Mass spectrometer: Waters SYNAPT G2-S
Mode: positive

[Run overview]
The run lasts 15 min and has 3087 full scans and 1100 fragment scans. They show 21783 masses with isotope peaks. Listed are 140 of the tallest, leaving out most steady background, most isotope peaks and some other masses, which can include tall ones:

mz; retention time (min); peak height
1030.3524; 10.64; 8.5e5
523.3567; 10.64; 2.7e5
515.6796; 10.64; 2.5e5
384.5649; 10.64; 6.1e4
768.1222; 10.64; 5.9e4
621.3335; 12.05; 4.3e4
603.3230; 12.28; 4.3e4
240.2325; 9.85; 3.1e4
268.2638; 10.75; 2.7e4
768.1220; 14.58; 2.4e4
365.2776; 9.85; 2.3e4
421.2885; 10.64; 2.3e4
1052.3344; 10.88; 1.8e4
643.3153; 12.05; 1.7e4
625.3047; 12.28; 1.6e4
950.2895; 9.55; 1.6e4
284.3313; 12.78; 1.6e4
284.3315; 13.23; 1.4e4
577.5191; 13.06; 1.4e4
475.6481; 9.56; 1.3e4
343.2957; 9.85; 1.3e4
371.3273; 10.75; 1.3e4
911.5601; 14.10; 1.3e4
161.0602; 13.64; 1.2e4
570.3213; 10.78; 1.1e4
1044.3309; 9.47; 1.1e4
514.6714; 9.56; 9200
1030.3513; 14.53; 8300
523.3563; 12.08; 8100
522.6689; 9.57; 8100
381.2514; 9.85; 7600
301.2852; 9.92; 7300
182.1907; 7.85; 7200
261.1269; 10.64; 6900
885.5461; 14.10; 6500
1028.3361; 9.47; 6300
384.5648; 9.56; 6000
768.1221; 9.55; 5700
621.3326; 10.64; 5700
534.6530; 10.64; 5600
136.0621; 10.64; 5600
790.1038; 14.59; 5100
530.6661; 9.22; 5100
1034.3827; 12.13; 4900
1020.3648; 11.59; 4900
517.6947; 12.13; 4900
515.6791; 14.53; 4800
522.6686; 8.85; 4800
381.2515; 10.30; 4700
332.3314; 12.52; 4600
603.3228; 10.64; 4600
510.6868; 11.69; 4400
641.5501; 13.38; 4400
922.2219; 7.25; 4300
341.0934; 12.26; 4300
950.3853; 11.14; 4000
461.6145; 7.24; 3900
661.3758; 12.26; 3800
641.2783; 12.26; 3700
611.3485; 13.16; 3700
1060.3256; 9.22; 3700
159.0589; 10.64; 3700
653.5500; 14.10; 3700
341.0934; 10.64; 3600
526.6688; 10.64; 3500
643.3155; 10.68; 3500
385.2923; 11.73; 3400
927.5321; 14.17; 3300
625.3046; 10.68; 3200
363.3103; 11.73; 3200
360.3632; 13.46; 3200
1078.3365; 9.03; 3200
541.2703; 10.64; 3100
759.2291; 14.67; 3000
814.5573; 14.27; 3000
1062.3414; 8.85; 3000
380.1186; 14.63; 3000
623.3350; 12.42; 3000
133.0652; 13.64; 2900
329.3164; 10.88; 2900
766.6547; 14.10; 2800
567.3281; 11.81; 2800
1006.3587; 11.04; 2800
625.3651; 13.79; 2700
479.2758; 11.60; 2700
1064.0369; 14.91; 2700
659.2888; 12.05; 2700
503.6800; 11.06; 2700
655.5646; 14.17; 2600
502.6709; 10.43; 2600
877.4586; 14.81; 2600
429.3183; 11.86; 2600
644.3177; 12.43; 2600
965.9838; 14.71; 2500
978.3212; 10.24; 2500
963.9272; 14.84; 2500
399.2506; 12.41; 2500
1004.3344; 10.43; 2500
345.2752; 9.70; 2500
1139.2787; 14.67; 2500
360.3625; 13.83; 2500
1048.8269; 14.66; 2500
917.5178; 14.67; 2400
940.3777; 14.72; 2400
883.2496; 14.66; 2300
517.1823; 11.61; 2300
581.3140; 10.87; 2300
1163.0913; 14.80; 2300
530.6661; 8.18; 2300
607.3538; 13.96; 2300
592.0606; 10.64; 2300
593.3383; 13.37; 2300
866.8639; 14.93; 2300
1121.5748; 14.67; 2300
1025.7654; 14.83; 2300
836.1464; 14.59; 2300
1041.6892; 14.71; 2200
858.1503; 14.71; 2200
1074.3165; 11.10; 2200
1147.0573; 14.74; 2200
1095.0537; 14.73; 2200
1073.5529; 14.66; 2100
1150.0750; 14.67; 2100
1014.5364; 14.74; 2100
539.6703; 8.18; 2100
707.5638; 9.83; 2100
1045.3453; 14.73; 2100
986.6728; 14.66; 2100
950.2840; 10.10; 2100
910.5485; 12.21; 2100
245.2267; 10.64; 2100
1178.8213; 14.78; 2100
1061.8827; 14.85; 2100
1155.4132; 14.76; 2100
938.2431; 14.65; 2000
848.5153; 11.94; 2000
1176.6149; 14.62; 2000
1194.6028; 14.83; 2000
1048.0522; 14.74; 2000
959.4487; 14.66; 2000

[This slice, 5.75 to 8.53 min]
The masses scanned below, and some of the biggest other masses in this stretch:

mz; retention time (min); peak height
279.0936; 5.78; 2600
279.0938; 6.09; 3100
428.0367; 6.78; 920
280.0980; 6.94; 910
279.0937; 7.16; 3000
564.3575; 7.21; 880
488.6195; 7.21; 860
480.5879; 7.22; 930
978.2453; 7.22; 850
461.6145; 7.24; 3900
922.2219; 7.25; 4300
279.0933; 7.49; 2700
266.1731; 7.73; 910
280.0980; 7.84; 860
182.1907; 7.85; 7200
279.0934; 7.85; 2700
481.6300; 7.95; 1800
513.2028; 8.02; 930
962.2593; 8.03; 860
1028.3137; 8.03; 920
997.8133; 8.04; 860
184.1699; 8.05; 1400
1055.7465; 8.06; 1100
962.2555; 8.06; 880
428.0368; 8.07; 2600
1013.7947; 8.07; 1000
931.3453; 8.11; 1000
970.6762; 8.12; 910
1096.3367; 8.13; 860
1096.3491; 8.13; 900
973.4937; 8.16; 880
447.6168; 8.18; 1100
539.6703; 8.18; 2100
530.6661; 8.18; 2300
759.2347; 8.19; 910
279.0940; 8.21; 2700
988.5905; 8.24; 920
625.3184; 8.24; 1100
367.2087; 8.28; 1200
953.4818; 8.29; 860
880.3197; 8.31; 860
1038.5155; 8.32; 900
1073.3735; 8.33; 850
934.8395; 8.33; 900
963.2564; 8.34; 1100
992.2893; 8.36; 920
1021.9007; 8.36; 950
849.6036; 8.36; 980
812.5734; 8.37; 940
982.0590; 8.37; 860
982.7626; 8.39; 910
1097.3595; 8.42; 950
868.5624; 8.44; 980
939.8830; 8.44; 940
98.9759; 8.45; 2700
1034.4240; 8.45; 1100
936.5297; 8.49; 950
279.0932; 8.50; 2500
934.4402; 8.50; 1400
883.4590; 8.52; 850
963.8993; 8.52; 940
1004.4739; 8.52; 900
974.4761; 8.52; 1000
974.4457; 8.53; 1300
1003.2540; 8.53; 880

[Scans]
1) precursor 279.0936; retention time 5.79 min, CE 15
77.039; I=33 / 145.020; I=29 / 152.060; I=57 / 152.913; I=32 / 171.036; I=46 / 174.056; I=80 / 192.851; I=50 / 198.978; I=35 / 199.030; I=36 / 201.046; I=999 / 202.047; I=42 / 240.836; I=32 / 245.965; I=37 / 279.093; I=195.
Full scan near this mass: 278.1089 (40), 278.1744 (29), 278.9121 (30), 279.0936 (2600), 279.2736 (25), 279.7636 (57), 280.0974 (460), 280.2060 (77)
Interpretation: C18H15OP, seen as [M+H]+; assigned to Triphenylphosphine oxide, O=P(c1ccccc1)(c1ccccc1)c1ccccc1. Estimated probability 1.00. Likely class: Benzene and substituted derivatives.
Possible structures for C18H15OP [M+H]+ (probability): Triphenylphosphine oxide, O=P(c1ccccc1)(c1ccccc1)c1ccccc1 100%; something else 0%
Peaks: 201.046: C12H10OP+ from *P(=O)(c1ccccc1)c1ccccc1; 279.093: precursor

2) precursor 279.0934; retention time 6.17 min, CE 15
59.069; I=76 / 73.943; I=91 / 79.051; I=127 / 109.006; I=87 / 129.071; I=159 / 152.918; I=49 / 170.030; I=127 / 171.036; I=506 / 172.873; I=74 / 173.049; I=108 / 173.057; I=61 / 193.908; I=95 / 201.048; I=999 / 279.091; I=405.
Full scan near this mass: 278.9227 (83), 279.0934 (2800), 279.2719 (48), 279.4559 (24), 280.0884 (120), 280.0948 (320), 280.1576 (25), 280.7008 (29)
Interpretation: C18H15OP, seen as [M+H]+; assigned to Triphenylphosphine oxide, O=P(c1ccccc1)(c1ccccc1)c1ccccc1. Estimated probability 1.00. Likely class: Benzene and substituted derivatives.
Possible structures for C18H15OP [M+H]+ (probability): Triphenylphosphine oxide, O=P(c1ccccc1)(c1ccccc1)c1ccccc1 100%; something else 0%
Peaks: 201.048: C12H10OP+ from *P(=O)(c1ccccc1)c1ccccc1; 279.091: precursor

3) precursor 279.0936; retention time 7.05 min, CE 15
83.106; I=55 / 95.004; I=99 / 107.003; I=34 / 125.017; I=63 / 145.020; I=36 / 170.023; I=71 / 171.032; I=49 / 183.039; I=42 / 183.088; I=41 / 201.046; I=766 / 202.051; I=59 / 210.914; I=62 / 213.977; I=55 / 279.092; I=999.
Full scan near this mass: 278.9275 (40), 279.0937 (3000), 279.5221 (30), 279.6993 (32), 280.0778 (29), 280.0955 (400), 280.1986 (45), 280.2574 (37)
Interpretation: C18H15OP, seen as [M+H]+; assigned to Triphenylphosphine oxide, O=P(c1ccccc1)(c1ccccc1)c1ccccc1. Estimated probability 1.00. Likely class: Benzene and substituted derivatives.
Possible structures for C18H15OP [M+H]+ (probability): Triphenylphosphine oxide, O=P(c1ccccc1)(c1ccccc1)c1ccccc1 100%; something else 0%
Peaks: 201.046: C12H10OP+ from *P(=O)(c1ccccc1)c1ccccc1; 279.092: precursor

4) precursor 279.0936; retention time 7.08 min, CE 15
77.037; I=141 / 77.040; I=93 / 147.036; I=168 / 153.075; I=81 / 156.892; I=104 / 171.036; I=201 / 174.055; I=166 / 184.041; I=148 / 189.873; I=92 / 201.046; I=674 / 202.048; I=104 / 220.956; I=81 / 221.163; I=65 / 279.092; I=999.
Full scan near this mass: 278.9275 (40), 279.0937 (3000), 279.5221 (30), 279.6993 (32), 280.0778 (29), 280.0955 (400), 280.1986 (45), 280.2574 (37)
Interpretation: C18H15OP, seen as [M+H]+; assigned to Triphenylphosphine oxide, O=P(c1ccccc1)(c1ccccc1)c1ccccc1. Estimated probability 1.00. Likely class: Benzene and substituted derivatives.
Possible structures for C18H15OP [M+H]+ (probability): Triphenylphosphine oxide, O=P(c1ccccc1)(c1ccccc1)c1ccccc1 100%; something else 0%
Peaks: 201.046: C12H10OP+ from *P(=O)(c1ccccc1)c1ccccc1; 279.092: precursor

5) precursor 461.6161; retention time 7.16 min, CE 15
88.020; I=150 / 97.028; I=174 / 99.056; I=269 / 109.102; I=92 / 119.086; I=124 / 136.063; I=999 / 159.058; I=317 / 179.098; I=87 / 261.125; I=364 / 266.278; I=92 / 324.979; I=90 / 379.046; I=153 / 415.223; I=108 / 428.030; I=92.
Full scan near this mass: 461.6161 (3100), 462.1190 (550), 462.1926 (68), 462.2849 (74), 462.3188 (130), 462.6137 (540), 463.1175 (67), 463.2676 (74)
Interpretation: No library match. No confident formula.

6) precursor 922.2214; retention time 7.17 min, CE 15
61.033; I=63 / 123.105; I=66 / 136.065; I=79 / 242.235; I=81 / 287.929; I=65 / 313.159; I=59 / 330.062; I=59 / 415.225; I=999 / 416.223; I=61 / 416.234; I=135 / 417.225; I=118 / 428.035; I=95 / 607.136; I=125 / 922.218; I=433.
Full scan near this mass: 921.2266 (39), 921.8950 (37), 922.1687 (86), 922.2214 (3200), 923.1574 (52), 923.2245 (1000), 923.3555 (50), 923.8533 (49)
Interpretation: Ion C30H51N7O18P3S+, likely [M+H]+ of C30H50N7O18P3S; structure open. Estimated probability 0.77. Likely class: Fatty Acyls.
Possible structures for C30H50N7O18P3S [M+H]+ (probability): 7-methyl-3-oxooctanoyl-CoA, CC(C)CCCC(=O)CC(=O)SCCNC(=O)CCNC(=O)C(O)C(C)(C)COP(=O)(O)OP(=O)(O)OCC1OC(n2cnc3c(N)ncnc32)C(O)C1OP(=O)(O)O 18%; CC(C)(COP(=O)(O)OP(=O)(O)OCC1OC(n2cnc3c(N)ncnc32)C(O)C1OP(=O)(O)O)C(O)C(=O)NCCC(=O)NCCSC(=O)CC(O)C1CCCCC1 6%; CC(C)CCC(=O)C(C)C(=O)SCCNC(=O)CCNC(=O)C(O)C(C)(C)COP(=O)(O)OP(=O)(O)OCC1OC(n2cnc3c(N)ncnc32)C(O)C1OP(=O)(O)O 6%; CCCCC(C)C(=O)CC(=O)SCCNC(=O)CCNC(=O)C(O)C(C)(C)COP(=O)(O)OP(=O)(O)OCC1OC(n2cnc3c(N)ncnc32)C(O)C1OP(=O)(O)O 6%; CCCC(O)CCC=CC(=O)SCCNC(=O)CCNC(=O)C(O)C(C)(C)COP(=O)(O)OP(=O)(O)OCC1OC(n2cnc3c(N)ncnc32)C(O)C1OP(=O)(O)O 5%; something else 59%
Peaks: 242.235: C12H28N5+; 922.218: precursor

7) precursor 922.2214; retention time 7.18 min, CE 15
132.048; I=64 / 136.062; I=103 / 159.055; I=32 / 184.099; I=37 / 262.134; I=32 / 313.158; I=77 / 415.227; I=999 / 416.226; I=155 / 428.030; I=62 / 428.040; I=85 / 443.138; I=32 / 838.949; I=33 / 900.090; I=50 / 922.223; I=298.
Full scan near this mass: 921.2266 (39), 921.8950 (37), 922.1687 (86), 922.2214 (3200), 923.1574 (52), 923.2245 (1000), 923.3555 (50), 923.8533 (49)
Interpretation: Ion C30H51N7O18P3S+, likely [M+H]+ of C30H50N7O18P3S; structure open. Estimated probability 0.87. Likely class: Fatty Acyls.
Possible structures for C30H50N7O18P3S [M+H]+ (probability): 7-methyl-3-oxooctanoyl-CoA, CC(C)CCCC(=O)CC(=O)SCCNC(=O)CCNC(=O)C(O)C(C)(C)COP(=O)(O)OP(=O)(O)OCC1OC(n2cnc3c(N)ncnc32)C(O)C1OP(=O)(O)O 20%; CC(O)CCCCC=CC(=O)SCCNC(=O)CCNC(=O)C(O)C(C)(C)COP(=O)(O)OP(=O)(O)OCC1OC(n2cnc3c(N)ncnc32)C(O)C1OP(=O)(O)O 9%; CCCCC(C)C(=O)CC(=O)SCCNC(=O)CCNC(=O)C(O)C(C)(C)COP(=O)(O)OP(=O)(O)OCC1OC(n2cnc3c(N)ncnc32)C(O)C1OP(=O)(O)O 4%; CC(C)CCC(=O)C(C)C(=O)SCCNC(=O)CCNC(=O)C(O)C(C)(C)COP(=O)(O)OP(=O)(O)OCC1OC(n2cnc3c(N)ncnc32)C(O)C1OP(=O)(O)O 4%; something else 63%
Peaks: 132.048: C5H10NOS+; 922.223: precursor

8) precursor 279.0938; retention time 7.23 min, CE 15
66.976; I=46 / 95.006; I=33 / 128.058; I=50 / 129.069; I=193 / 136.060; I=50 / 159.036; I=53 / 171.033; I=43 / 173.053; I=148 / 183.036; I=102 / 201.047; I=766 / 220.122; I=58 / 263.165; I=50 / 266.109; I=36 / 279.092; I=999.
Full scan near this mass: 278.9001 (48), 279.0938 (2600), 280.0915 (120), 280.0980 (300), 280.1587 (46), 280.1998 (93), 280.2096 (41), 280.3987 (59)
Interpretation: Tentatively Triphenylphosphine oxide, O=P(c1ccccc1)(c1ccccc1)c1ccccc1 (C18H15OP, [M+H]+). Estimated probability 0.68. Likely class: Benzene and substituted derivatives.
Possible structures for C18H15OP [M+H]+ (probability): Triphenylphosphine oxide, O=P(c1ccccc1)(c1ccccc1)c1ccccc1 68%; something else 32%
Peaks: 201.047: C12H10OP+ (C6H6 lost); 279.092: precursor

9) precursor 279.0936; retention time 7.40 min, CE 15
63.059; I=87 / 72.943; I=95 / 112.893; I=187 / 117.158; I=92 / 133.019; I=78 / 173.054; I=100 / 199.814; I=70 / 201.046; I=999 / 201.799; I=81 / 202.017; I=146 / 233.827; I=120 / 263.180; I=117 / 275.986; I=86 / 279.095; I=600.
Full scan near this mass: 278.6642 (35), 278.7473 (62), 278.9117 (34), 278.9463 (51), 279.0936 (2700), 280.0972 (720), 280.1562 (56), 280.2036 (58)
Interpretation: Tentatively Triphenylphosphine oxide, O=P(c1ccccc1)(c1ccccc1)c1ccccc1 (C18H15OP, [M+H]+). Estimated probability 0.62. Likely class: Benzene and substituted derivatives.
Possible structures for C18H15OP [M+H]+ (probability): Triphenylphosphine oxide, O=P(c1ccccc1)(c1ccccc1)c1ccccc1 62%; something else 38%
Peaks: 201.046: C12H10OP+ (C6H6 lost); 279.095: precursor

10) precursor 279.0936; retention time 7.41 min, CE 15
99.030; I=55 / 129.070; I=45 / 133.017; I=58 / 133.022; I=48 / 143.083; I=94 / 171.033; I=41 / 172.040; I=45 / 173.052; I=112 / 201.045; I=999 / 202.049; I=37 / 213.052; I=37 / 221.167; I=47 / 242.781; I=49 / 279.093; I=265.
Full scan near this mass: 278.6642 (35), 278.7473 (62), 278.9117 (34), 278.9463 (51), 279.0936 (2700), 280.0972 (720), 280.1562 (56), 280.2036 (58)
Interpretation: [M+H]+ of C18H15OP, probably Triphenylphosphine oxide, O=P(c1ccccc1)(c1ccccc1)c1ccccc1. Estimated probability 0.71. Likely class: Benzene and substituted derivatives.
Possible structures for C18H15OP [M+H]+ (probability): Triphenylphosphine oxide, O=P(c1ccccc1)(c1ccccc1)c1ccccc1 71%; something else 29%
Peaks: 201.045: C12H10OP+ from *P(=O)(c1ccccc1)c1ccccc1; 279.093: precursor

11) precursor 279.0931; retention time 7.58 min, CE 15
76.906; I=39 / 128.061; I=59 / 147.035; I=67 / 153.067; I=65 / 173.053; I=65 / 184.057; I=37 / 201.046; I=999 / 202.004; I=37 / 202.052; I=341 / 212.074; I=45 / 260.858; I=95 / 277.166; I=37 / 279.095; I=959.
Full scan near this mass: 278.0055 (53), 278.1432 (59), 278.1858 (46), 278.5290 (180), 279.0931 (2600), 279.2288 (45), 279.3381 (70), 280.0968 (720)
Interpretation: Tentatively Triphenylphosphine oxide, O=P(c1ccccc1)(c1ccccc1)c1ccccc1 (C18H15OP, [M+H]+). Estimated probability 0.69. Likely class: Benzene and substituted derivatives.
Possible structures for C18H15OP [M+H]+ (probability): Triphenylphosphine oxide, O=P(c1ccccc1)(c1ccccc1)c1ccccc1 69%; something else 31%
Peaks: 201.046: C12H10OP+ (C6H6 lost); 279.095: precursor

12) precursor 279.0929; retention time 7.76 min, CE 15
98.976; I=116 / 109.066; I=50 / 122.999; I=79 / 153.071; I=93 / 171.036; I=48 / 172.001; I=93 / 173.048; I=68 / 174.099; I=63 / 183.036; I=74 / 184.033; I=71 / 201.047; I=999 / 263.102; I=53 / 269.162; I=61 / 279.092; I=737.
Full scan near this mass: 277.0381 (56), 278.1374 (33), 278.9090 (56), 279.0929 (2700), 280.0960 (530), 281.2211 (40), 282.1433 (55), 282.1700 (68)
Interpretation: C18H15OP, seen as [M+H]+; assigned to Triphenylphosphine oxide, O=P(c1ccccc1)(c1ccccc1)c1ccccc1. Estimated probability 1.00. Likely class: Benzene and substituted derivatives.
Possible structures for C18H15OP [M+H]+ (probability): Triphenylphosphine oxide, O=P(c1ccccc1)(c1ccccc1)c1ccccc1 100%; something else 0%
Peaks: 122.999: C6H4OP+; 201.047: C12H10OP+ from *P(=O)(c1ccccc1)c1ccccc1; 279.092: precursor

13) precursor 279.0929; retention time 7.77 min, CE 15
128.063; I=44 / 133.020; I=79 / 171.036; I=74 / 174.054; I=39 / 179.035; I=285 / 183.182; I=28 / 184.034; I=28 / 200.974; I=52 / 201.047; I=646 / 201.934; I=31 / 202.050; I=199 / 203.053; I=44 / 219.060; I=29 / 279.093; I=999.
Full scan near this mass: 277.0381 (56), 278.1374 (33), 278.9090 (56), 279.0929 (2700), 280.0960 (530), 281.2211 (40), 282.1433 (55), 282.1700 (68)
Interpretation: C18H15OP, seen as [M+H]+; assigned to Triphenylphosphine oxide, O=P(c1ccccc1)(c1ccccc1)c1ccccc1. Estimated probability 0.97. Likely class: Benzene and substituted derivatives.
Possible structures for C18H15OP [M+H]+ (probability): Triphenylphosphine oxide, O=P(c1ccccc1)(c1ccccc1)c1ccccc1 97%; something else 3%
Peaks: 201.047: C12H10OP+ from *P(=O)(c1ccccc1)c1ccccc1; 279.093: precursor

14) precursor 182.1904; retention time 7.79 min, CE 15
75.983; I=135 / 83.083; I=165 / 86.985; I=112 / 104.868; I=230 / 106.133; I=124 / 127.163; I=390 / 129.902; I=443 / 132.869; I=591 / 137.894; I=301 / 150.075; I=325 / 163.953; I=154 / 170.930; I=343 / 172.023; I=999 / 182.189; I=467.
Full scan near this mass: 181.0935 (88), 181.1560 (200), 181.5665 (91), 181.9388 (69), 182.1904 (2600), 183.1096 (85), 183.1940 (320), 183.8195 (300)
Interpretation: Composition C12H24N+; not identified further. This scan alone may not settle the call. Much of the strong signal is not assigned to this ion.

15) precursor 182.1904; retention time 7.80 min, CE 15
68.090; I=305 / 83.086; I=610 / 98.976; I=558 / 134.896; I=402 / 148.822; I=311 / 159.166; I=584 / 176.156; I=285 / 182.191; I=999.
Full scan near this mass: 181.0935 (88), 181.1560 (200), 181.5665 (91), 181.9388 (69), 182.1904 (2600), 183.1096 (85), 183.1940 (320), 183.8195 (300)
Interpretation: Best ion formula, uncertain: C12H24N+. Much of the strong signal is not assigned to this ion.

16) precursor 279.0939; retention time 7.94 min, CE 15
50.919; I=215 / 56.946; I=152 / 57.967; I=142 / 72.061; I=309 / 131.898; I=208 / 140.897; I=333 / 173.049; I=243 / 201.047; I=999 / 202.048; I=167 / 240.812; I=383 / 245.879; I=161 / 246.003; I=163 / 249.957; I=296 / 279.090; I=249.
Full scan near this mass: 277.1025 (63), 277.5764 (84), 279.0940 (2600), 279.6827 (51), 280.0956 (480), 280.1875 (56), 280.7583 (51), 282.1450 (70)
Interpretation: Tentatively Triphenylphosphine oxide, O=P(c1ccccc1)(c1ccccc1)c1ccccc1 (C18H15OP, [M+H]+). Much of the strong signal is not assigned to this ion.

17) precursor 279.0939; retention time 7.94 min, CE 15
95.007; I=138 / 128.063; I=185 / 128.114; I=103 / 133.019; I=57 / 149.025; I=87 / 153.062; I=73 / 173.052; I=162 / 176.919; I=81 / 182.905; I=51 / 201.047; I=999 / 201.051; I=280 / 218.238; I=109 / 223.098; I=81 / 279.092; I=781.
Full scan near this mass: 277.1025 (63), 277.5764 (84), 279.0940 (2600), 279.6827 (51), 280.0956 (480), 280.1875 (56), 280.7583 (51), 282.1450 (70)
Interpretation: Tentatively Triphenylphosphine oxide, O=P(c1ccccc1)(c1ccccc1)c1ccccc1 (C18H15OP, [M+H]+). Estimated probability 0.62. Likely class: Benzene and substituted derivatives.
Possible structures for C18H15OP [M+H]+ (probability): Triphenylphosphine oxide, O=P(c1ccccc1)(c1ccccc1)c1ccccc1 62%; something else 38%
Peaks: 201.047: C12H10OP+ (C6H6 lost); 279.092: precursor

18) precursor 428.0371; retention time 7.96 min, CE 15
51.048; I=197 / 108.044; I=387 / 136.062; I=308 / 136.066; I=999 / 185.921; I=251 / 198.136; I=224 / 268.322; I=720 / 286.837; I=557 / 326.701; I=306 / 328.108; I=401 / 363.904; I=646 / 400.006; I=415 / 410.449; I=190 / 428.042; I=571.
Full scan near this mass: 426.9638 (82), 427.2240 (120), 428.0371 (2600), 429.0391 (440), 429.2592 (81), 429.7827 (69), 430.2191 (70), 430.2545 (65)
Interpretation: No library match. No confident formula. Losses from the precursor: C2H4 to 400.006.

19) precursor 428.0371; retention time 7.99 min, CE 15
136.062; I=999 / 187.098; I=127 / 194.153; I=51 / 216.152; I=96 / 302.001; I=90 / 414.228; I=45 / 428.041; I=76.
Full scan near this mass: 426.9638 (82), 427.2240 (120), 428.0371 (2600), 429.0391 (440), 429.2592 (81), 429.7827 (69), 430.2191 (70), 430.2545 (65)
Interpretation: Tentatively Adenosine 3',5'-diphosphate, Nc1ncnc2c1ncn2C1OC(COP(=O)(O)O)C(OP(=O)(O)O)C1O or a related isomer (C10H15N5O10P2, [M+H]+). Estimated probability 0.52.
Possible structures for C10H15N5O10P2 [M+H]+ (probability): Adenosine 3',5'-diphosphate, Nc1ncnc2c1ncn2C1OC(COP(=O)(O)O)C(OP(=O)(O)O)C1O 26%; Adenosine 5'-diphosphate, Nc1ncnc2c1ncn2C1OC(COP(=O)(O)OP(=O)(O)O)C(O)C1O 4%; adenosine-2'-5'-diphosphate, Nc1ncnc2c1ncn2C1OC(COP(=O)(O)O)C(O)C1OP(=O)(O)O 3%; something else 67%

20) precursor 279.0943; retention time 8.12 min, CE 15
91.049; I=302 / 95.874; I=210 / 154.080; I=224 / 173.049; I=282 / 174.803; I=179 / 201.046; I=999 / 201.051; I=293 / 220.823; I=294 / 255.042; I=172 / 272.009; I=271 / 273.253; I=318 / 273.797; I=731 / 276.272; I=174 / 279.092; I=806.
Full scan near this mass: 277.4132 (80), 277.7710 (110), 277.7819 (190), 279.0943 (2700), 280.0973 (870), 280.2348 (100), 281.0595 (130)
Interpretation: Tentatively Triphenylphosphine oxide, O=P(c1ccccc1)(c1ccccc1)c1ccccc1 (C18H15OP, [M+H]+). Much of the strong signal is not assigned to this ion.

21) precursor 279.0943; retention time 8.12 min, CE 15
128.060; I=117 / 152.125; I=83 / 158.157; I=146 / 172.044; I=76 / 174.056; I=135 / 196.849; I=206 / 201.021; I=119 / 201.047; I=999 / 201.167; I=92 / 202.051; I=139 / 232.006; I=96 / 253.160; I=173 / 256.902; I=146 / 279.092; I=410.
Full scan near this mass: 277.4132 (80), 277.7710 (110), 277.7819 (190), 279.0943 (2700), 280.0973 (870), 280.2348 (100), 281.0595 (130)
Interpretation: C18H15OP, seen as [M+H]+; assigned to Triphenylphosphine oxide, O=P(c1ccccc1)(c1ccccc1)c1ccccc1.

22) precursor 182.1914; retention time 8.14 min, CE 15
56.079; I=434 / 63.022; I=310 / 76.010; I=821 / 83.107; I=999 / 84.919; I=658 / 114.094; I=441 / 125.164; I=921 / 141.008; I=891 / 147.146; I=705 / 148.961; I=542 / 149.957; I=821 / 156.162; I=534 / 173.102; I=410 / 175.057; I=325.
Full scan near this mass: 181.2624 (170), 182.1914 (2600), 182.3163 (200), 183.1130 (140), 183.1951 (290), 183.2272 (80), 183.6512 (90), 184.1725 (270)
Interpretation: Best ion formula, uncertain: C12H24N+. This scan alone may not settle the call. Much of the strong signal is not assigned to this ion.

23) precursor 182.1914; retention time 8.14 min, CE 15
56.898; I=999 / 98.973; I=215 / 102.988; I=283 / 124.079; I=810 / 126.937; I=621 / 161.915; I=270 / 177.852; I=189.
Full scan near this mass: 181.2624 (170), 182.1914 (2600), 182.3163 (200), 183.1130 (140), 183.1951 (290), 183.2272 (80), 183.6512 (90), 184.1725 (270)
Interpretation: Best ion formula, uncertain: C12H24N+. This scan alone may not settle the call. Much of the strong signal is not assigned to this ion.

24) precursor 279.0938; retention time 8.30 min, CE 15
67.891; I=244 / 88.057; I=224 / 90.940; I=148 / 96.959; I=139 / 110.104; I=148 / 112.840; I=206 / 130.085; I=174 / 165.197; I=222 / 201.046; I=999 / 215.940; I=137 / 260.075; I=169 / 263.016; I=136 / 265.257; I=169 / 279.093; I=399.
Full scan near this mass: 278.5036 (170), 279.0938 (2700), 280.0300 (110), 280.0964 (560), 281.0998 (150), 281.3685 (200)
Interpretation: Composition C18H16OP+; not identified further. This scan alone may not settle the call. Much of the strong signal is not assigned to this ion.

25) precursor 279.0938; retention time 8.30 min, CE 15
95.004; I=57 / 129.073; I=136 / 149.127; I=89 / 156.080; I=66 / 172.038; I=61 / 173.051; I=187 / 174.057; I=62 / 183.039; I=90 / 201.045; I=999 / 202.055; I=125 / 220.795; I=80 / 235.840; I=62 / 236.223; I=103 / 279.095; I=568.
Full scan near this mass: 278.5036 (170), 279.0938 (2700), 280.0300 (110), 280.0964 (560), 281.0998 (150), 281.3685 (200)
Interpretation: C18H15OP, seen as [M+H]+; assigned to Triphenylphosphine oxide, O=P(c1ccccc1)(c1ccccc1)c1ccccc1. Estimated probability 1.00. Likely class: Benzene and substituted derivatives.
Possible structures for C18H15OP [M+H]+ (probability): Triphenylphosphine oxide, O=P(c1ccccc1)(c1ccccc1)c1ccccc1 100%; something else 0%
Peaks: 201.045: C12H10OP+ from *P(=O)(c1ccccc1)c1ccccc1; 279.095: precursor

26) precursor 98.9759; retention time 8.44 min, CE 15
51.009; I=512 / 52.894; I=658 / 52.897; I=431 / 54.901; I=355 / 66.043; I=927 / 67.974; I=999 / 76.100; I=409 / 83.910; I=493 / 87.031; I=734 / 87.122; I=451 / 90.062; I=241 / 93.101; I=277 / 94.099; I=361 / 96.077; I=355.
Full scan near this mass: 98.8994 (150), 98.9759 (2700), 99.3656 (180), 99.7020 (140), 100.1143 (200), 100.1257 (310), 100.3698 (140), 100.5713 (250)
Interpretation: Reads as inorganic or metal-containing ion. This scan alone may not settle the call. Estimated probability 0.76.

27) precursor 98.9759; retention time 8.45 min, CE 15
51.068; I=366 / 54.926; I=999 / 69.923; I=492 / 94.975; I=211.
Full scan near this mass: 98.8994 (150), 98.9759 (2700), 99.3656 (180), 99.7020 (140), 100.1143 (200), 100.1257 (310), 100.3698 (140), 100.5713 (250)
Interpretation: Reads as inorganic or metal-containing ion. This scan alone may not settle the call. Estimated probability 0.75.

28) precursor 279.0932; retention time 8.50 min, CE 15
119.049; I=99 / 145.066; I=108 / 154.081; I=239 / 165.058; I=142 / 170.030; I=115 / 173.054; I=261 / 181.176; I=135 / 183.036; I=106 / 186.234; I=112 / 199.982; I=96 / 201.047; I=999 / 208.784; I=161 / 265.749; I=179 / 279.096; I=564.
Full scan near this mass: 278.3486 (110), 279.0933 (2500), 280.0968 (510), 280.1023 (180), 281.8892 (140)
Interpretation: C18H15OP, seen as [M+H]+; assigned to Triphenylphosphine oxide, O=P(c1ccccc1)(c1ccccc1)c1ccccc1.

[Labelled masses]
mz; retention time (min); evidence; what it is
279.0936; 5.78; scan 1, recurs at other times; Triphenylphosphine oxide, C18H15OP [M+H]+, usually a lab contaminant (perhaps background, or a peak's tail)
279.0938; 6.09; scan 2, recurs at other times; Triphenylphosphine oxide, C18H15OP [M+H]+, usually a lab contaminant (perhaps background, or a peak's tail)
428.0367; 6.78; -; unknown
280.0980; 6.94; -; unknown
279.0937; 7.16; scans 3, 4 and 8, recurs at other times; Triphenylphosphine oxide, C18H15OP [M+H]+, usually a lab contaminant (perhaps background, or a peak's tail)
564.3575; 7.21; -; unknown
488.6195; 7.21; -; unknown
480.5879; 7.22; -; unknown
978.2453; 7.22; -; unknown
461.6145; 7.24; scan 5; unknown
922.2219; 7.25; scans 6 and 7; probably C30H50N7O18P3S [M+H]+
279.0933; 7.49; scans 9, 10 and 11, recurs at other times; likely Triphenylphosphine oxide, C18H15OP [M+H]+, usually a lab contaminant (perhaps background, or a peak's tail)
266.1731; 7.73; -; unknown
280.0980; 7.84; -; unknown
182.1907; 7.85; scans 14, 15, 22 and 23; probably C12H24N+ (the spectrum may be mixed)
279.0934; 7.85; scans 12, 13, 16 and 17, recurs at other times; Triphenylphosphine oxide, C18H15OP [M+H]+, usually a lab contaminant (perhaps background, or a peak's tail)
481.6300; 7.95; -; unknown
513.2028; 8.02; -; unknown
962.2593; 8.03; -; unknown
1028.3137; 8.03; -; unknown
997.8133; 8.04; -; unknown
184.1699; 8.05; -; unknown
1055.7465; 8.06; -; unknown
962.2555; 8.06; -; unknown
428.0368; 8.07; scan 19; tentatively Adenosine 3',5'-diphosphate or an isomer, C10H15N5O10P2 [M+H]+
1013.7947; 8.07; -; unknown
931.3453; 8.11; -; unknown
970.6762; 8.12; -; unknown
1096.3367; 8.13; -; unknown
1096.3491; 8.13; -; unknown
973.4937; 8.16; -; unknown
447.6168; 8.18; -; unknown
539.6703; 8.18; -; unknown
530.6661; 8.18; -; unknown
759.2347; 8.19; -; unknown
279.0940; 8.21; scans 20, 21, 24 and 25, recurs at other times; likely Triphenylphosphine oxide, C18H15OP [M+H]+, usually a lab contaminant (perhaps background, or a peak's tail)
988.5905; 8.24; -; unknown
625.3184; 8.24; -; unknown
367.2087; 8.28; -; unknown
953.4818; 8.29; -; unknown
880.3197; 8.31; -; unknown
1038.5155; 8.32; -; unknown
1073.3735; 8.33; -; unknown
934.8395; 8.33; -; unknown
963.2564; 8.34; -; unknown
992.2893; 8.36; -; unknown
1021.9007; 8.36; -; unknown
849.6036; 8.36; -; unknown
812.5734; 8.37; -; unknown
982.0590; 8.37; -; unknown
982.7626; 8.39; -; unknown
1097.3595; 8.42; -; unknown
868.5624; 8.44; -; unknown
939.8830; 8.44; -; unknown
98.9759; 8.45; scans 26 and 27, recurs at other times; probably an inorganic or metal-containing ion (perhaps background, or a peak's tail)
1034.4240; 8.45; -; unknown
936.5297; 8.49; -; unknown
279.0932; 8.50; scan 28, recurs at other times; likely Triphenylphosphine oxide, C18H15OP [M+H]+, usually a lab contaminant (perhaps background, or a peak's tail)
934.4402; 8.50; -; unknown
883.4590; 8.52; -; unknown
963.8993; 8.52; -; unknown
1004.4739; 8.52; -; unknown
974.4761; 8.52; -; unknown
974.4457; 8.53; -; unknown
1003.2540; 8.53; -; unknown